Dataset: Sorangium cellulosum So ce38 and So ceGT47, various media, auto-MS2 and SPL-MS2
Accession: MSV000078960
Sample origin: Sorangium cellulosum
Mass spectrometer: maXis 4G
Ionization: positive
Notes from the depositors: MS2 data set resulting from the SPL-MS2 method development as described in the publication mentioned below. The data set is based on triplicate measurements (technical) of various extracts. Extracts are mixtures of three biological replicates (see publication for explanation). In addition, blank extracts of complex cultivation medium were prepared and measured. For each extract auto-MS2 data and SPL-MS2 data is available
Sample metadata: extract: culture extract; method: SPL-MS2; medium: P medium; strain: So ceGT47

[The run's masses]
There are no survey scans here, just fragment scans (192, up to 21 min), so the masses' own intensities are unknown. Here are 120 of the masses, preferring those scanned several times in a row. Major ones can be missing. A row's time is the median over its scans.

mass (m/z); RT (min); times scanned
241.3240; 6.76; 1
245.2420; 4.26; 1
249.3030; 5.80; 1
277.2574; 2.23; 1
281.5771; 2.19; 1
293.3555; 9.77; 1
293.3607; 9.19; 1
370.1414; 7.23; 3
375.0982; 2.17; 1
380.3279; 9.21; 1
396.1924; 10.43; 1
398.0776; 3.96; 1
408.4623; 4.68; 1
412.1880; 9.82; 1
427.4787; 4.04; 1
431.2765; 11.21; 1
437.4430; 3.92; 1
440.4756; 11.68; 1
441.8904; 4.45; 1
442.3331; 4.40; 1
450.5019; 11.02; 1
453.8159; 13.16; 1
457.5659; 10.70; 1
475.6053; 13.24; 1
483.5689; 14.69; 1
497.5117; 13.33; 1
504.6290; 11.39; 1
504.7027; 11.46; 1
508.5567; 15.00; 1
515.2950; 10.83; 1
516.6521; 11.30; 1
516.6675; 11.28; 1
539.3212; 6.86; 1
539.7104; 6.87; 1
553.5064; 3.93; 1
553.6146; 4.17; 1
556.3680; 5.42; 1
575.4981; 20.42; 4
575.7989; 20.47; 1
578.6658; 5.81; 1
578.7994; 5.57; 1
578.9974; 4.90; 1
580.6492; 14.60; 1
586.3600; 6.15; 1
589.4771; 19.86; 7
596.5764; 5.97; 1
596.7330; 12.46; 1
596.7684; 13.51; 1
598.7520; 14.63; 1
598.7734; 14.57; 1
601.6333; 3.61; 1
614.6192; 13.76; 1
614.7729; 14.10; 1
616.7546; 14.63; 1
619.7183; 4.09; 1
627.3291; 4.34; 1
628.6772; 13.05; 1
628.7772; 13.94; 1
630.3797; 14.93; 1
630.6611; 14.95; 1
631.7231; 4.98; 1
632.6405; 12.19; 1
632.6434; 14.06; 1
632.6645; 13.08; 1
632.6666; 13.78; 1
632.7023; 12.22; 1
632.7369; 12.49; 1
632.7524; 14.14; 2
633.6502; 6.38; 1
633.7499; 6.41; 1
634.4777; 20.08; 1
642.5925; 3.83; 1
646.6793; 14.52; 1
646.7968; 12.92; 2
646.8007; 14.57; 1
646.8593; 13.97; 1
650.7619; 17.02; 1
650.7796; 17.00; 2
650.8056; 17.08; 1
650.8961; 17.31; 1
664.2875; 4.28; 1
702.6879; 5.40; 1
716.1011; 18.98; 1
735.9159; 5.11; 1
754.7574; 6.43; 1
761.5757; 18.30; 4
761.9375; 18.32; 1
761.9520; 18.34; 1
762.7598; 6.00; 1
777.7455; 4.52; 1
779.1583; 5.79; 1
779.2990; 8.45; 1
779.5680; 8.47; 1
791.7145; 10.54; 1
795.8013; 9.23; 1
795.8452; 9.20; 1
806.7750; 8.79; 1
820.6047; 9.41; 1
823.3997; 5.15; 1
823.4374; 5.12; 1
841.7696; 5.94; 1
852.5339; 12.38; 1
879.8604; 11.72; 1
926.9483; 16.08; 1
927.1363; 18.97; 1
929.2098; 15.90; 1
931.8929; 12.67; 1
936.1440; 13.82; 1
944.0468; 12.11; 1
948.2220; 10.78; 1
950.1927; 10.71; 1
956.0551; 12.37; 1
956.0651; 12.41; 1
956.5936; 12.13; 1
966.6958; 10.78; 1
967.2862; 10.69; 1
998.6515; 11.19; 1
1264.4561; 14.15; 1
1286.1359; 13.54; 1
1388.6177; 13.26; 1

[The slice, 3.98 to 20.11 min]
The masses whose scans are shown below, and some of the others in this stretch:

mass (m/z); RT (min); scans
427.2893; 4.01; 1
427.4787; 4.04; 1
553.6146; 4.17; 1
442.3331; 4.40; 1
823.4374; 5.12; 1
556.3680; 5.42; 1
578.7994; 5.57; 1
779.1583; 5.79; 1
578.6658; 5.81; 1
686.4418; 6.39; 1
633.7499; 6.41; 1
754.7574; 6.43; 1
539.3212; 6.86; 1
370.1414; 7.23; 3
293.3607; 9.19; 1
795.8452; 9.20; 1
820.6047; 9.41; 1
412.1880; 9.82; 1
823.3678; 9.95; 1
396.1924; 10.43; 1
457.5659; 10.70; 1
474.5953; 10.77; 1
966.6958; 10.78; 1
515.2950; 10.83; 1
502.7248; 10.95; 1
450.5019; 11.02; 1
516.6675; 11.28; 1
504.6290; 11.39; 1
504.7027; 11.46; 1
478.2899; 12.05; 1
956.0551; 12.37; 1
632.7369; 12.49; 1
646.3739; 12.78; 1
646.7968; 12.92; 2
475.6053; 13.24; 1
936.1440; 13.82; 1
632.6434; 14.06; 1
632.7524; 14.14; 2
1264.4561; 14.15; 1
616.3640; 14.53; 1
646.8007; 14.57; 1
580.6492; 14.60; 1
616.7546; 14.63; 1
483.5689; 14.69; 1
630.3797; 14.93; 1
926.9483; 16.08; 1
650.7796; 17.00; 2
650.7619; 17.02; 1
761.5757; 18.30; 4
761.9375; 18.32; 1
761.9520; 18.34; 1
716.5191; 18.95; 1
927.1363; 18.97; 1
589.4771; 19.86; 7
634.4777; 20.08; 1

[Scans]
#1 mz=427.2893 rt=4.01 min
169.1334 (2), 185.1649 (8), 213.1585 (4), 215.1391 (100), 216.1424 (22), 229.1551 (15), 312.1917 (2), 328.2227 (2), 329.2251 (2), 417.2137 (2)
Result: Likely formula C21H38N4O5 ([M+H]+, ion C21H39N4O5+). Likely class: Polypeptides.

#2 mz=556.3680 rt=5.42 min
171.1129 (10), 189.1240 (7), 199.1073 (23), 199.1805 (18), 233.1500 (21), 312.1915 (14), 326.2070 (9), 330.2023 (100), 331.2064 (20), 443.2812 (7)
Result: Unassigned.

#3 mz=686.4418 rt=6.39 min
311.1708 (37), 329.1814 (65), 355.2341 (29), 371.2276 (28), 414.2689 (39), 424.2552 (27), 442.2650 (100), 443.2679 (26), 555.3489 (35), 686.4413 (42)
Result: Likely formula C32H59N7O9 ([M+H]+, ion C32H60N7O9+). Likely class: Carboxylic acids and derivatives.

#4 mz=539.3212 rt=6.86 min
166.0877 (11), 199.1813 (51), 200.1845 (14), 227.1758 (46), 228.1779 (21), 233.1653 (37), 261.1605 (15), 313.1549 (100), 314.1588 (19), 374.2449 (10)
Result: Assigned product ions: 313.1549 C18H21N2O3+, 199.1813 C11H23N2O+. Likely formula C30H42N4O5 ([M+H]+, ion C30H43N4O5+). Likely class: Polypeptides.
Structure candidates for C30H42N4O5 [M+H]+, most likely first:
CC(C)CC(N)C(=O)NC(CC(C)C)C(=O)NC(Cc1ccccc1)C(=O)NC(Cc1ccccc1)C(=O)O (0.18)
CCC(C)C(N)C(=O)NC(CC(C)C)C(=O)NC(Cc1ccccc1)C(=O)NC(Cc1ccccc1)C(=O)O (in silico) (0.07)
CCC(C)C(N)C(=O)NC(C(=O)NC(Cc1ccccc1)C(=O)NC(Cc1ccccc1)C(=O)O)C(C)CC (in silico) (0.06)
CCC(C)C(NC(=O)C(N)CC(C)C)C(=O)NC(Cc1ccccc1)C(=O)NC(Cc1ccccc1)C(=O)O (in silico) (0.05)
something else (0.64)

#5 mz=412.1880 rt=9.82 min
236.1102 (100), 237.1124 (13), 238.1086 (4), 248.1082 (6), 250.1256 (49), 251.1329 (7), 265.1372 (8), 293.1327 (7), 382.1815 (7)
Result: Peaks explained: 293.1327 C15H21N2O2S+, 265.1372 C14H21N2OS+, 250.1256 C14H20NOS+, 236.1102 C13H18NOS+. Lipothiazole D, CC(C)CCCCCc1nc(C=CC(=O)NCC(=O)NC(CO)C(=O)O)cs1 or a close isomer (C19H29N3O5S, [M+H]+). Likely class: Carboxylic acids and derivatives.

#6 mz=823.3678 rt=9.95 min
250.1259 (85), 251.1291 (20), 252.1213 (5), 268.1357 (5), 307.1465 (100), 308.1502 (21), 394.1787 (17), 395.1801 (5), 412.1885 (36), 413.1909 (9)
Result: Tentatively Lipothiazole D, CC(C)CCCCCc1nc(C=CC(=O)NCC(=O)NC(CO)C(=O)O)cs1 or a related isomer (C19H29N3O5S, [2M+H]+). This ion alone may not settle the call.

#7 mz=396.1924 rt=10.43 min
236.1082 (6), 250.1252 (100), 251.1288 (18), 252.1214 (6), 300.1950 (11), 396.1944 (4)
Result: Assigned ions: 300.1950 C19H26NO2+, 252.1214 C13H18NO4+, 250.1252 C14H20NOS+, 236.1082 C16H14NO+. Likely formula C19H29N3O4S ([M+H]+, ion C19H30N3O4S+). Likely class: Carboxylic acids and derivatives.

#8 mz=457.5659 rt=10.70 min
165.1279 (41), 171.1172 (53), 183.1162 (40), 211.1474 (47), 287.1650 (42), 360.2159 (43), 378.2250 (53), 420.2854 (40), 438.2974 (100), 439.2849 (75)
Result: Small ions: 171.1172 C13H15+.

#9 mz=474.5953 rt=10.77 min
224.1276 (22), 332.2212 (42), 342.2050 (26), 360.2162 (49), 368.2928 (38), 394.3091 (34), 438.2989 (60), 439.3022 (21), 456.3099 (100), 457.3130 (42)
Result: Unassigned.

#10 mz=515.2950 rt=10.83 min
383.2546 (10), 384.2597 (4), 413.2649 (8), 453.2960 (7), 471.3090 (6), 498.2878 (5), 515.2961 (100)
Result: Mass differences fit CO2 to 471.3090, C5H8O4 to 383.2546. Peaks explained: 471.3090 C27H44NaO5+, 453.2960 C27H42NaO4+, 413.2649 C24H38NaO4+, 383.2546 C23H36NaO3+. Best ion formula, uncertain: C28H44NaO7+.

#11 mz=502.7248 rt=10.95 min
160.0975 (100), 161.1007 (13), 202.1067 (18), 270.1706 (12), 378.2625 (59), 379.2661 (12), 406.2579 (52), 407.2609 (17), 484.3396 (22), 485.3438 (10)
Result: Small ions: 160.0975 C7H14NO3+.

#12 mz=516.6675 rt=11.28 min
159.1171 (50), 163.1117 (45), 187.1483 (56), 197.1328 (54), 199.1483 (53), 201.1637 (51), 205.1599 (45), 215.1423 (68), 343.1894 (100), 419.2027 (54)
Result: Small ions: 159.1171 C12H15+.

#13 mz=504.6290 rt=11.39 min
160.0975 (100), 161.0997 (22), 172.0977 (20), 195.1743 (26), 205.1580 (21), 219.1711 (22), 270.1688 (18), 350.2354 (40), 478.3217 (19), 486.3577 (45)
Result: Small ions: 160.0975 C7H14NO3+.

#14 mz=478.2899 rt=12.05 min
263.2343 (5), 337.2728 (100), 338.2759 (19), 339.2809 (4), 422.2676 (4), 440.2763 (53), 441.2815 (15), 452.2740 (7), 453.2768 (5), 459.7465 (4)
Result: Assigned ions: 452.2740 C21H43NO7P+, 440.2763 C20H43NO7P+, 337.2728 C21H37O3+. Lipid: LPE 18:2 (C23H44NO7P, [M+H]+). The chain is known only by its carbons and double bonds.

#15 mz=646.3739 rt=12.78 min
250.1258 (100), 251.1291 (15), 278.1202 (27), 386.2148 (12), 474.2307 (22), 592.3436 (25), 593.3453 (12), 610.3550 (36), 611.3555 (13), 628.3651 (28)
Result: Fragments: 628.3651 C36H54NO6S+, 610.3550 C36H52NO5S+, 250.1258 C14H20NOS+. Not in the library, but it fragments like Thuggacin B (CC=C(C)C=C(C)C(O)C(C)C(O)C1OC(=O)C(CCCCCC)=Cc2csc(n2)C(C)C(O)CC(O)C=CC=CCC1O) offset by +14.0157 = +CH2. So [M+H]+ of C36H55NO7S. Probably one more CH2 (methylated form or homolog); the site is not known.

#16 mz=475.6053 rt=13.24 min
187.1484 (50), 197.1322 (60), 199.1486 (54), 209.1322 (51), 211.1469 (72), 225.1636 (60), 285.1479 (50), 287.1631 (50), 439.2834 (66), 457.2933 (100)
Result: Unassigned.

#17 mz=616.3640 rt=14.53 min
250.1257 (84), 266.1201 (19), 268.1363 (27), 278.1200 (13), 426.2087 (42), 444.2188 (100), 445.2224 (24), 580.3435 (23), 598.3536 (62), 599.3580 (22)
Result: Assigned ions: 598.3536 C35H52NO5S+, 444.2188 C25H34NO4S+, 250.1257 C14H20NOS+. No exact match. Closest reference: Thuggacin A, CC=C(C)C=C(C)C(O)C(C)C(O)C(O)C1CC=CC=CC(O)CC(O)C(C)c2nc(cs2)C=C(CCCCCC)C(=O)O1 ([M+H]+ 632.3616), shifted by -15.9949 (-O). Formula C35H53NO6S, [M+H]+. Probably one oxygen fewer (a deoxy form); the site is not known. Treat the relationship as a lead only.

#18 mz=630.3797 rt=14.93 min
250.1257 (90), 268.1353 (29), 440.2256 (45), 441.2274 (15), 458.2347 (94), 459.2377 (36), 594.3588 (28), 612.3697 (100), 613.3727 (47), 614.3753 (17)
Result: Fragments: 612.3697 C36H54NO5S+, 458.2347 C26H36NO4S+, 440.2256 C26H34NO3S+, 250.1257 C14H20NOS+. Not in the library, but it fragments like Thuggacin A (CC=C(C)C=C(C)C(O)C(C)C(O)C(O)C1CC=CC=CC(O)CC(O)C(C)c2nc(cs2)C=C(CCCCCC)C(=O)O1) offset by -1.9793 = +CH2 -O. So [M+H]+ of C36H55NO6S. Treat the relationship as a lead only.

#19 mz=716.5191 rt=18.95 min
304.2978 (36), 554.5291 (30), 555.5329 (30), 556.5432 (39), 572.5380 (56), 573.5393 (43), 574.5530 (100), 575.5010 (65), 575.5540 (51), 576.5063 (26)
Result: Peaks explained: 575.5010 C37H67O4+, 574.5530 C38H72NO2+, 572.5380 C38H70NO2+, 556.5432 C38H70NO+, 554.5291 C38H68NO+, 304.2978 C21H38N+. Fragments are those of a phosphatidylethanolamine. Mass fits PE 34:2, C39H74NO8P, as [M+H]+.

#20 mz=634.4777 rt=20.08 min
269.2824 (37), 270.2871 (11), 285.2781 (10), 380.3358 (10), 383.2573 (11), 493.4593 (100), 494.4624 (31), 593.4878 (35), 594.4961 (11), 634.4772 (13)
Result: Fragment formulas: 493.4593 C32H61O3+, 383.2573 C18H40O6P+, 269.2824 C18H37O+. The ion is C34H69NO7P+.

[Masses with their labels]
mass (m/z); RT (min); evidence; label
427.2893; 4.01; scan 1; probably C21H38N4O5 [M+H]+
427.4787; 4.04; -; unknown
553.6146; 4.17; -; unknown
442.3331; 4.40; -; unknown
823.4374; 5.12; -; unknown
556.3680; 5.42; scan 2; unknown
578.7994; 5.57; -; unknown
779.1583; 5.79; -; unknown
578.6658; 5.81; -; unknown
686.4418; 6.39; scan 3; probably C32H59N7O9 [M+H]+
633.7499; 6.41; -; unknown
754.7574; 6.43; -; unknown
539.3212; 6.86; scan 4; probably C30H42N4O5 [M+H]+
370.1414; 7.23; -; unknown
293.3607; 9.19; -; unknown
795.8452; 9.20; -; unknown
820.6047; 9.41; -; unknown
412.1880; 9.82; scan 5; Lipothiazole D or an isomer, C19H29N3O5S [M+H]+
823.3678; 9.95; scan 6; tentatively Lipothiazole D or an isomer, C19H29N3O5S [2M+H]+
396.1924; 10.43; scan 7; probably C19H29N3O4S [M+H]+
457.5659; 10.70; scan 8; unknown
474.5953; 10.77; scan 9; unknown
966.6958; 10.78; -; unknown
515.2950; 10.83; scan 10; tentatively C28H44NaO7+
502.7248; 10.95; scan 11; unknown
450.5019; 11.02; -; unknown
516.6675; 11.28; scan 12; unknown
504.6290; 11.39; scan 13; unknown
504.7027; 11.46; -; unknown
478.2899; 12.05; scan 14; LPE 18:2, C23H44NO7P [M+H]+
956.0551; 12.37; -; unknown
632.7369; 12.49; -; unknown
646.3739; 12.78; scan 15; probably C36H55NO7S [M+H]+
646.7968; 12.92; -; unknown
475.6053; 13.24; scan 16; unknown
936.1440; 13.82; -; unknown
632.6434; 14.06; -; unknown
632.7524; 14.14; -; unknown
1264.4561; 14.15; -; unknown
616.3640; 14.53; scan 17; probably C35H53NO6S [M+H]+
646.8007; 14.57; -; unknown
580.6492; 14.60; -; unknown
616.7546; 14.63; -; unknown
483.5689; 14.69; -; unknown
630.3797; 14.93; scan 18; probably C36H55NO6S [M+H]+
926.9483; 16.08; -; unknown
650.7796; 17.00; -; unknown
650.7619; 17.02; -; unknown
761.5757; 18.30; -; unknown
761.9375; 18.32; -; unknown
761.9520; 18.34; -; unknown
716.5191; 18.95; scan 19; PE 34:2, C39H74NO8P [M+H]+
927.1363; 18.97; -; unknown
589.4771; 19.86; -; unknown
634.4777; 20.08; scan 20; C34H69NO7P+